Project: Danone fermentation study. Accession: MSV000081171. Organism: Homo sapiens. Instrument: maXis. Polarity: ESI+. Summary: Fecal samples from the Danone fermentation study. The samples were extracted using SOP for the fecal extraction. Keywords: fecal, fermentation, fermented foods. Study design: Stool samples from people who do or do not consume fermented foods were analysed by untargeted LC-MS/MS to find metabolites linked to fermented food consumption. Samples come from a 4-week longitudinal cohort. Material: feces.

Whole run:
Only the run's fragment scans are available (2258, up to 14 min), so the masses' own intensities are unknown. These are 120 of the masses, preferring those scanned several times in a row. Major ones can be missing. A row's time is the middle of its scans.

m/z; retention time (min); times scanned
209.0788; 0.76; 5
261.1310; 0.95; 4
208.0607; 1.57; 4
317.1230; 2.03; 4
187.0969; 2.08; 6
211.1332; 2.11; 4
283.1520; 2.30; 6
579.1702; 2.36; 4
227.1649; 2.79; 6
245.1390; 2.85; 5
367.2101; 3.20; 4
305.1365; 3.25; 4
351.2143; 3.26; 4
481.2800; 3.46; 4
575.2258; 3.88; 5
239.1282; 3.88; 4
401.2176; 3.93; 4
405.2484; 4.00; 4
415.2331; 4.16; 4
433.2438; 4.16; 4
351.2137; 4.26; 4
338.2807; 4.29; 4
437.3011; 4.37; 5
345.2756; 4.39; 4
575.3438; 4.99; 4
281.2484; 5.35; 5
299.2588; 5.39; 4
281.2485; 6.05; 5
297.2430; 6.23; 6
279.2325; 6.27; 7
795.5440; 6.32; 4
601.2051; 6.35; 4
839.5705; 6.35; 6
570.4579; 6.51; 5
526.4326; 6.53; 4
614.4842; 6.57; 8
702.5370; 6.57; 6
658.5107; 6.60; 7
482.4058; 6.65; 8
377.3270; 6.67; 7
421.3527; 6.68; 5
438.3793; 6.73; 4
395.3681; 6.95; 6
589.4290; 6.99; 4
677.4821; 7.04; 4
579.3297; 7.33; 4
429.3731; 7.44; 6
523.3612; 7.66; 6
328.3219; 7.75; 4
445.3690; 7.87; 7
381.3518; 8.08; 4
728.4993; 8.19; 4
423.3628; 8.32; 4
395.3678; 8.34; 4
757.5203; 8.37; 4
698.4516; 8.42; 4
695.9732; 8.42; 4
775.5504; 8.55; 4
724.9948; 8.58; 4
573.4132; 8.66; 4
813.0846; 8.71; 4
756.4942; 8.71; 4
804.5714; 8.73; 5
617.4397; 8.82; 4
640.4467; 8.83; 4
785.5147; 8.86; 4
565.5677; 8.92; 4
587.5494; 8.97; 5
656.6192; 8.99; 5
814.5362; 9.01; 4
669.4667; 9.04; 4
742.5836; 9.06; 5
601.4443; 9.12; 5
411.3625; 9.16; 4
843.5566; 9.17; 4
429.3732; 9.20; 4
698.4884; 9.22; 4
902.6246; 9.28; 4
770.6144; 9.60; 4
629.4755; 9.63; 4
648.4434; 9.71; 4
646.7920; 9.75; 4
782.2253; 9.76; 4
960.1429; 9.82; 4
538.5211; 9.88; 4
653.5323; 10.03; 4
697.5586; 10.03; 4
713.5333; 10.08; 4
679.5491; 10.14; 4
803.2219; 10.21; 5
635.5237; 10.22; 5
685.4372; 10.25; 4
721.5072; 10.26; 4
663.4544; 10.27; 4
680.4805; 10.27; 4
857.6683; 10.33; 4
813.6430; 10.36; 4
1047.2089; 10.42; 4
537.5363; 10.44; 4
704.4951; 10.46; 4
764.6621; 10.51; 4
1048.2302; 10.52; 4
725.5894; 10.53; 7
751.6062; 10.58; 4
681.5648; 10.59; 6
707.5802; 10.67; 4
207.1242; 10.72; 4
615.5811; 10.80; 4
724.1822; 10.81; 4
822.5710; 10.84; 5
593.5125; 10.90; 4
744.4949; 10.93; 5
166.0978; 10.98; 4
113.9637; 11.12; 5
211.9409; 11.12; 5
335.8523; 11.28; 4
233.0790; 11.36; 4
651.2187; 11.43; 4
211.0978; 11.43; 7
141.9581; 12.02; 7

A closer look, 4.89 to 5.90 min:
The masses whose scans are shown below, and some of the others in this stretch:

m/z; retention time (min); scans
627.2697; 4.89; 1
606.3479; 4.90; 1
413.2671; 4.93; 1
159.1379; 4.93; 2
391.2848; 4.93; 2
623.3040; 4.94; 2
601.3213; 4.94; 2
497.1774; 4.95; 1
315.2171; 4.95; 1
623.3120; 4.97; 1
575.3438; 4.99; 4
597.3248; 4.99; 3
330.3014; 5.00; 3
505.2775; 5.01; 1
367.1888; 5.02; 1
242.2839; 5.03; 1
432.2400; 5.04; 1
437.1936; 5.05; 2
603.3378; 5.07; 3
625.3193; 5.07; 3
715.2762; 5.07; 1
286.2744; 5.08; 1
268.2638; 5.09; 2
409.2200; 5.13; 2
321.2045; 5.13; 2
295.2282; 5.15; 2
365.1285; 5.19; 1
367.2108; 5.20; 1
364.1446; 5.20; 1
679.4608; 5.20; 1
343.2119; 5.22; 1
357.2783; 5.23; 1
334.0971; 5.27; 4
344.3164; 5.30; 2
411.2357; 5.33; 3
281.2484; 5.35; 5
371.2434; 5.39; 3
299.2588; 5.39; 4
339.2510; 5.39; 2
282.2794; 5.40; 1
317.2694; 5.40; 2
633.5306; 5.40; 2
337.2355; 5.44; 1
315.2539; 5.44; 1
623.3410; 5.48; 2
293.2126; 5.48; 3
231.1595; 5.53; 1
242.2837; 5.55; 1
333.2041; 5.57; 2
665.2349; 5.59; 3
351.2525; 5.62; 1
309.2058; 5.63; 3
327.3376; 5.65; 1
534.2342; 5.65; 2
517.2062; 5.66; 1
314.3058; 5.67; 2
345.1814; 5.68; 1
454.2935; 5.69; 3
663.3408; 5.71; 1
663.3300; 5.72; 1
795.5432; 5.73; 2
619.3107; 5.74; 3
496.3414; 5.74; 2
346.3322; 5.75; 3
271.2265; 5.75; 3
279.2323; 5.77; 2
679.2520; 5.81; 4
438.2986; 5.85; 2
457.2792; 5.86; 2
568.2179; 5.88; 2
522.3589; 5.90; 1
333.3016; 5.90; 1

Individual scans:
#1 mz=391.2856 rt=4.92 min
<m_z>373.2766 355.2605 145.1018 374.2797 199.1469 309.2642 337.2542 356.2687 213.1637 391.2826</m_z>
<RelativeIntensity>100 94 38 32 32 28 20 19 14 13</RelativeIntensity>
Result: The ion is C24H39O4+.

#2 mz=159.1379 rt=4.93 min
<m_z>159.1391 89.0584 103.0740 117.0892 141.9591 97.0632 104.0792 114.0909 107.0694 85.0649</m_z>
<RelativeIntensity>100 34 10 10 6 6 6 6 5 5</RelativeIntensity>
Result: Likely formula C9H18O2 ([M+H]+, ion C9H19O2+).

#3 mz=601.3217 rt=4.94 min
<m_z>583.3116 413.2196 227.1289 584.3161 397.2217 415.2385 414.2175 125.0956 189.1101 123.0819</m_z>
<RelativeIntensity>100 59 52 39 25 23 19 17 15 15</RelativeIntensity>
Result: Losses from the precursor: H2O to 583.3116.

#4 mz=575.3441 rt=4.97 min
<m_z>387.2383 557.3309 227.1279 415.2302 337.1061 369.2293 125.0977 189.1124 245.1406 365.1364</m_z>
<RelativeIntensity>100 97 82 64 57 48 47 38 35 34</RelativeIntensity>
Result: Ion formula probably C29H51O11+. A better scan would help confirm this.

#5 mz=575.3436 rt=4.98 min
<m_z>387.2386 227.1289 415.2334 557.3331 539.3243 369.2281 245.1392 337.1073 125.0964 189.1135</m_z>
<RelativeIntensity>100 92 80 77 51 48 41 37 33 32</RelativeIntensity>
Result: Ion formula probably C29H51O11+.
Peaks: m/z 125.0964 C8H13O+; m/z 189.1135 C9H17O4+; m/z 227.1289 C12H19O4+; m/z 245.1392 C12H21O5+; m/z 369.2281 C20H33O6+; m/z 387.2386 C20H35O7+; m/z 415.2334 C21H35O8+; m/z 539.3243 C29H47O9+; m/z 557.3331 C29H49O10+

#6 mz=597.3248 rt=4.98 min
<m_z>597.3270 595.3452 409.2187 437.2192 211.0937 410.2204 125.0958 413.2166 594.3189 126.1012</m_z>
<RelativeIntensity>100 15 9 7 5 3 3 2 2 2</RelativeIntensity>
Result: The ion is C29H50NaO11+. A better scan would help confirm this.

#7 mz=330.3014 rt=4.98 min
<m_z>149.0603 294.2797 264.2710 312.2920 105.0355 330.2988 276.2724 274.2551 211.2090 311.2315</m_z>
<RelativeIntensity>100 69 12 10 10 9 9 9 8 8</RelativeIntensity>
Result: Ion formula probably C19H40NO3+.

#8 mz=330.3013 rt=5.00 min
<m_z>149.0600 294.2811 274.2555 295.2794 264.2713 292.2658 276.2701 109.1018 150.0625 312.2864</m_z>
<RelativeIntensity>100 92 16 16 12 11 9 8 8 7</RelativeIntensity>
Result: Ion formula probably C19H40NO3+.

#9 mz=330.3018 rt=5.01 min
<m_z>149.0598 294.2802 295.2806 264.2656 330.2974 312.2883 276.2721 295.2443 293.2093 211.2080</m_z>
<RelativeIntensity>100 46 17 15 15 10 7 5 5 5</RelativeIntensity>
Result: Ion formula probably C19H40NO3+. A better scan would help confirm this.

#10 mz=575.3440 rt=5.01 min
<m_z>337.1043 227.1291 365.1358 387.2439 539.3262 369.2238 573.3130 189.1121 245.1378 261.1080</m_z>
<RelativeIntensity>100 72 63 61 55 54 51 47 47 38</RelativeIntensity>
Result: Ion formula probably C29H51O11+. Some main peaks are unassigned, so the spectrum may be mixed.

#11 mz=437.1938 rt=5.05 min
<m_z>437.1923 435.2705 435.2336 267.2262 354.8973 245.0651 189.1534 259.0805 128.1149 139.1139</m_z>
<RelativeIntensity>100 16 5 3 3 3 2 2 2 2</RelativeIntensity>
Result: Ion formula probably C24H30NaO6+. A better scan would help confirm this.

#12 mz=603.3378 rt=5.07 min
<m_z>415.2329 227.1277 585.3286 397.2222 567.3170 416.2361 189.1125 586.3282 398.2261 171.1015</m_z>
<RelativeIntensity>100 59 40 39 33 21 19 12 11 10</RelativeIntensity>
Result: Ion formula probably C30H51O12+.
Peaks: m/z 171.1015 C9H15O3+; m/z 189.1125 C9H17O4+; m/z 227.1277 C12H19O4+; m/z 397.2222 C21H33O7+; m/z 415.2329 C21H35O8+; m/z 567.3170 C30H47O10+; m/z 585.3286 C30H49O11+

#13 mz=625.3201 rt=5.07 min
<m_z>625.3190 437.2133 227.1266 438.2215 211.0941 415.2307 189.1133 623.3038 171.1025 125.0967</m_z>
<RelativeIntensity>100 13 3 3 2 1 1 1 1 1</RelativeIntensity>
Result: Ion formula probably C30H50NaO12+.
Peaks: m/z 125.0967 C8H13O+; m/z 171.1025 C9H15O3+; m/z 189.1133 C9H17O4+; m/z 211.0941 C9H16NaO4+; m/z 227.1266 C10H20NaO4+; m/z 415.2307 C19H36NaO8+; m/z 437.2133 C21H34NaO8+; m/z 438.2215 C21H35NaO8+•; m/z 625.3190 precursor

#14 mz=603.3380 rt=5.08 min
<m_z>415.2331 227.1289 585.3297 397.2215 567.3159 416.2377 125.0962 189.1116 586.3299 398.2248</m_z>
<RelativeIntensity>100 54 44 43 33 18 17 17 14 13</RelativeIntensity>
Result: Ion formula probably C30H51O12+.
Peaks: m/z 125.0962 C8H13O+; m/z 189.1116 C9H17O4+; m/z 227.1289 C12H19O4+; m/z 397.2215 C21H33O7+; m/z 415.2331 C21H35O8+; m/z 567.3159 C30H47O10+; m/z 585.3297 C30H49O11+

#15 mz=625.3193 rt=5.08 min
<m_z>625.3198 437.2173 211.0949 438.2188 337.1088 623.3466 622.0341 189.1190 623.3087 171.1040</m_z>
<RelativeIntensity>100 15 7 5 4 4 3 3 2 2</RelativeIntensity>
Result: Ion formula probably C30H50NaO12+. A better scan would help confirm this. (p = 0.80).
Peaks: m/z 211.0949 C9H16NaO4+; m/z 337.1088 C20H17O5+; m/z 625.3198 precursor

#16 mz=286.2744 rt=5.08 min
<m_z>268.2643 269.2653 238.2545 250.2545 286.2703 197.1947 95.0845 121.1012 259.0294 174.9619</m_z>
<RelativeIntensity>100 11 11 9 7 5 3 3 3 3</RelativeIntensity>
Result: Likely formula C17H35NO2 ([M+H]+, ion C17H36NO2+). (p = 0.95).
Peaks: m/z 238.2545 C16H32N+; m/z 250.2545 C17H32N+; m/z 268.2643 C17H34NO+

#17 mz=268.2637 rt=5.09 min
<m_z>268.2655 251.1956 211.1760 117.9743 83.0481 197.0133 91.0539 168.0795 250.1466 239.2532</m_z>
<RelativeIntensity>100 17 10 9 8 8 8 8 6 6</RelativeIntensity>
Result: No annotation.

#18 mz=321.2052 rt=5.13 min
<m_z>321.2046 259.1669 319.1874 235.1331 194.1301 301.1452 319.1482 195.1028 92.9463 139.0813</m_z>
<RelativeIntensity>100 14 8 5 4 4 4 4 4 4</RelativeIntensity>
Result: Ion formula probably C17H30NaO4+. This ion alone may not settle the call.

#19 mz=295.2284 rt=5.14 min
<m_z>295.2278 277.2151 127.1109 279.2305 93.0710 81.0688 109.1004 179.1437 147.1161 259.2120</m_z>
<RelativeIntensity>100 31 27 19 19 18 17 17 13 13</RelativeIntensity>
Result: The ion is C18H31O3+. A better scan would help confirm this.

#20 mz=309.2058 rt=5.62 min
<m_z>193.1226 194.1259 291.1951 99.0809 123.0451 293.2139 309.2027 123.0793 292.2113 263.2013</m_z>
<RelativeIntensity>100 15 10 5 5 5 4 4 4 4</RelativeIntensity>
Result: Likely the lipid FA 18:4;O2 (C18H28O4, [M+H]+). A better scan would help confirm this. (p = 0.77).
Peaks: m/z 99.0809 C6H11O+; m/z 123.0451 C7H7O2+; m/z 193.1226 C12H17O2+; m/z 291.1951 C18H27O3+

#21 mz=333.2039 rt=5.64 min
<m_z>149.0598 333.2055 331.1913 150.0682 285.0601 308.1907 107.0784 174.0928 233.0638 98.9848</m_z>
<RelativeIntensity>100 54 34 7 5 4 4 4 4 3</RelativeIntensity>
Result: Likely formula C18H30O4 ([M+Na]+, ion C18H30NaO4+). This ion alone may not settle the call. (p = 0.74).
Peaks: m/z 149.0598 C9H9O2+; m/z 333.2055 precursor

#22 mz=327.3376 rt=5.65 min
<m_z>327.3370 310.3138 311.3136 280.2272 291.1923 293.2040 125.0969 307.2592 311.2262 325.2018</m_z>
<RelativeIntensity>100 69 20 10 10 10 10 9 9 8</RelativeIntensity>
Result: By mass alone: 125.0969 C8H13O+.

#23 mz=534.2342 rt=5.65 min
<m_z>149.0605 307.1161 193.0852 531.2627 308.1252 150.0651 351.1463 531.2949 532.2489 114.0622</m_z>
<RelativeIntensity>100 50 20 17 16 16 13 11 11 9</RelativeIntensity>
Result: Likely formula C27H32O10 ([M+NH4]+, ion C27H36NO10+). (p = 0.91). Class: Benzene and substituted derivatives. A better scan would help confirm this.
Ranked candidates for C27H32O10 [M+NH4]+: O=C(CCCC(=O)OCCOCCOC(=O)c1ccccc1)OCCOCCOC(=O)c1ccccc1 (in silico), p=0.18; none of these, p=0.82
Peaks: m/z 149.0605 C9H9O2+; m/z 308.1252 C16H20O6+•; m/z 351.1463 C18H23O7+

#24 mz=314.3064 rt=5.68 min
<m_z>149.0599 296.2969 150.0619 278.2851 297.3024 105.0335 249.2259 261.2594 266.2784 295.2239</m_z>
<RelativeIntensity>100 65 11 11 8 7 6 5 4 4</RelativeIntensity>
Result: The ion is C19H40NO2+.

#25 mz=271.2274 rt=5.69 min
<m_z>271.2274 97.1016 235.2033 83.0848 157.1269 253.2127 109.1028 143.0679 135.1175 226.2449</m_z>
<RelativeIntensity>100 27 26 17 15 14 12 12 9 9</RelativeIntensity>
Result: Ion formula probably C16H31O3+.

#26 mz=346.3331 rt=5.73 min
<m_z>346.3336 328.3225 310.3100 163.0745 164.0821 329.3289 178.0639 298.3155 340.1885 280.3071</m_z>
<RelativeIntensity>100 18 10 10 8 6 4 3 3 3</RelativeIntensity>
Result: Ion formula probably C20H44NO3+.

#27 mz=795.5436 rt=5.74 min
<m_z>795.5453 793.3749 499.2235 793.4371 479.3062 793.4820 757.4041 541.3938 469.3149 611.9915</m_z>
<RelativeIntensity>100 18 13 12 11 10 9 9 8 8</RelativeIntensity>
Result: Ion formula probably C39H80NaO14+. This ion alone may not settle the call.

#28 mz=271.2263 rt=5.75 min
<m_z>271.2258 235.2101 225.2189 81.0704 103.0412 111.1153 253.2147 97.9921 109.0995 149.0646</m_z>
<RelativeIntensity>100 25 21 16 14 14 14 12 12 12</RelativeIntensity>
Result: Ion formula probably C16H31O3+.

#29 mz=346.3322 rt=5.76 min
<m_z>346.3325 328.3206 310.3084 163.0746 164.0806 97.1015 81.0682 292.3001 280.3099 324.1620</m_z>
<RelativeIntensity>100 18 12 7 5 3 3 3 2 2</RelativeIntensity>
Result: The ion is C20H44NO3+.

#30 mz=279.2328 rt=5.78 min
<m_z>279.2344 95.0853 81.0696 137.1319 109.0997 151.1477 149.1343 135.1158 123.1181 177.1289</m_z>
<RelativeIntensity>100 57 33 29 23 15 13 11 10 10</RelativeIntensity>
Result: Tentative formulas, best first: C18H31O2+, score 0.52. If C18H31O2+: assigned ions: 151.1477 C11H19+, 137.1319 C10H17+, 123.1181 C9H15+, 95.0853 C7H11+, 81.0696 C6H9+.

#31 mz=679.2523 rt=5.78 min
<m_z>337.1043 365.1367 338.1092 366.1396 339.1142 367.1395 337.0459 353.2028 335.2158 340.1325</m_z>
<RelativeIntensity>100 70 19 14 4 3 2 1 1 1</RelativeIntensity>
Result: Ion formula probably C38H40NaO10+. This ion alone may not settle the call. (p = 0.71).
Peaks: m/z 337.1043 C18H18NaO5+; m/z 365.1367 C20H22NaO5+

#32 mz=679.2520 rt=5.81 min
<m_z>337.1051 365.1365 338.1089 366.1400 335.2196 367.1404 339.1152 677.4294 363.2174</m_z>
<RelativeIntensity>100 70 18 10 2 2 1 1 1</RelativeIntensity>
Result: Likely formula C19H20O5 ([2M+Na]+, ion C38H40NaO10+). This ion alone may not settle the call. (p = 0.75).
Peaks: m/z 337.1051 C18H18NaO5+; m/z 365.1365 C20H22NaO5+

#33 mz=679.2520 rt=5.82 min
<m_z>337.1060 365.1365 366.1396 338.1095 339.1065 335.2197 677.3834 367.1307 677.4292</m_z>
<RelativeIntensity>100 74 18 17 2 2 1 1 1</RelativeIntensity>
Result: Tentative formulas, best first: C38H40NaO10+, score 0.20.

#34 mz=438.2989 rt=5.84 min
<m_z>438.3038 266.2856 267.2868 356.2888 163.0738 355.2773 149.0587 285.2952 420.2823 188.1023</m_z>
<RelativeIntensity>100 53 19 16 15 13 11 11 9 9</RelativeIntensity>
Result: Not annotated.

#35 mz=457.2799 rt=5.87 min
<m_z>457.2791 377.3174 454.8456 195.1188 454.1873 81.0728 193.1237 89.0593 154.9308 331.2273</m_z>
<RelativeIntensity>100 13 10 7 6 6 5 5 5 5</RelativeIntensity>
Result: By mass alone: 89.0593 C4H9O2+. Commonly read as 89.0593 (polyethylene glycol unit), though other structures fit.

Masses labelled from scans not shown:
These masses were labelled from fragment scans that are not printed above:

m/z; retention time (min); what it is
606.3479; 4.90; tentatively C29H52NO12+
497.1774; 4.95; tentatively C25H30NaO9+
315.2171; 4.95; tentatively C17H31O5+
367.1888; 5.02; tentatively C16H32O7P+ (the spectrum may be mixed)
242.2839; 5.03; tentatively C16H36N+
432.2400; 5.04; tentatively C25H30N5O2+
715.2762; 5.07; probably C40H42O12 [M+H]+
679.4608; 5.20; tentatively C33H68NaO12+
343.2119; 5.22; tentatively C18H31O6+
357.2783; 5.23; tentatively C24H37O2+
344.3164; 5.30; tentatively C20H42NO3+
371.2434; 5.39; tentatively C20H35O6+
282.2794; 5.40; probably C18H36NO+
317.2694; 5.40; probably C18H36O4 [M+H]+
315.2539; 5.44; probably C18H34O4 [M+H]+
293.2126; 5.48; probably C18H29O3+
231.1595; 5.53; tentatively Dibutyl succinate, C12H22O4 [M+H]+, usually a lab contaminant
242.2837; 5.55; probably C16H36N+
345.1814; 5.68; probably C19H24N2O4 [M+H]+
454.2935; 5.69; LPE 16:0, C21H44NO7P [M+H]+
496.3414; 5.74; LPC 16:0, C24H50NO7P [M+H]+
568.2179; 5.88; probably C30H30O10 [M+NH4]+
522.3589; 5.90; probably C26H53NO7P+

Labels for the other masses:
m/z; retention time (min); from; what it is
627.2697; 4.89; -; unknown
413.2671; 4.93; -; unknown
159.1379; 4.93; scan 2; probably C9H18O2 [M+H]+
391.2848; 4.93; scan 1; probably C24H39O4+
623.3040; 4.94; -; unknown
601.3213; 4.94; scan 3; unknown
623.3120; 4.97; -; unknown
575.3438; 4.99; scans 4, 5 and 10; tentatively C29H51O11+
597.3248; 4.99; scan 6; probably C29H50NaO11+
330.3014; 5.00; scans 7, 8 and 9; tentatively C19H40NO3+
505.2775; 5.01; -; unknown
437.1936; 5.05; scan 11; tentatively C24H30NaO6+
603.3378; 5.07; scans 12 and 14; tentatively C30H51O12+
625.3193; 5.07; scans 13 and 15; tentatively C30H50NaO12+
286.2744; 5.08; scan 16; probably C17H35NO2 [M+H]+
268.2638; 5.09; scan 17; unknown
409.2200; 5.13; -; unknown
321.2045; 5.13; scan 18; tentatively C17H30NaO4+
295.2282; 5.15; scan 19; probably C18H31O3+
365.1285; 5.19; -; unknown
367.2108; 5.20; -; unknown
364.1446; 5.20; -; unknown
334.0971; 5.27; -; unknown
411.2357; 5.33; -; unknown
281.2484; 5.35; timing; probably [M+H-2H2O]+ of the molecule that gives 317.2694 (C18H36O4)
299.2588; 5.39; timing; probably [M+H-H2O]+ of the molecule that gives 317.2694 (C18H36O4)
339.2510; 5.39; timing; probably [M+Na]+ of the molecule that gives 317.2694 (C18H36O4)
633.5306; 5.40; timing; probably [2M+H]+ of the molecule that gives 317.2694 (C18H36O4)
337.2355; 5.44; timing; probably [M+Na]+ of the molecule that gives 315.2539 (C18H34O4)
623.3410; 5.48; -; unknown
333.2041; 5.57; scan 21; probably C18H30O4 [M+Na]+
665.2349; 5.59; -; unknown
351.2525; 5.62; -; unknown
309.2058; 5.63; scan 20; likely FA 18:4;O2, C18H28O4 [M+H]+
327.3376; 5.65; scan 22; unknown
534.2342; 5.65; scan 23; probably C27H32O10 [M+NH4]+
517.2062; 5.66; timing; probably [M+H]+ of the molecule that gives 534.2342 (C27H32O10)
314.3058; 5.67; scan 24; probably C19H40NO2+
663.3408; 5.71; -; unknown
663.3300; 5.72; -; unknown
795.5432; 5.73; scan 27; tentatively C39H80NaO14+
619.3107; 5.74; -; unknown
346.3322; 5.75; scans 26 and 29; tentatively C20H44NO3+
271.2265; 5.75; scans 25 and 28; tentatively C16H31O3+
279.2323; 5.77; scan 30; unknown
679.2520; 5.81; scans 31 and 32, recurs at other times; probably C19H20O5 [2M+Na]+ (perhaps background, or a peak's tail)
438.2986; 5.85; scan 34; unknown
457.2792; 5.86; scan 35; unknown
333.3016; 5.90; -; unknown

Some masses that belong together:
- At 5.40 min, 5 masses probably come from one molecule, C18H36O4: 317.2694 [M+H]+, 339.2510 [M+Na]+, 299.2588 [M+H-H2O]+, 281.2484 [M+H-2H2O]+ and 633.5306 [2M+H]+.
- At 5.44 min, 2 masses probably come from one molecule, C18H34O4: 315.2539 [M+H]+ and 337.2355 [M+Na]+.
- At 5.65 min, 2 masses probably come from one molecule, C27H32O10: 534.2342 [M+NH4]+ and 517.2062 [M+H]+.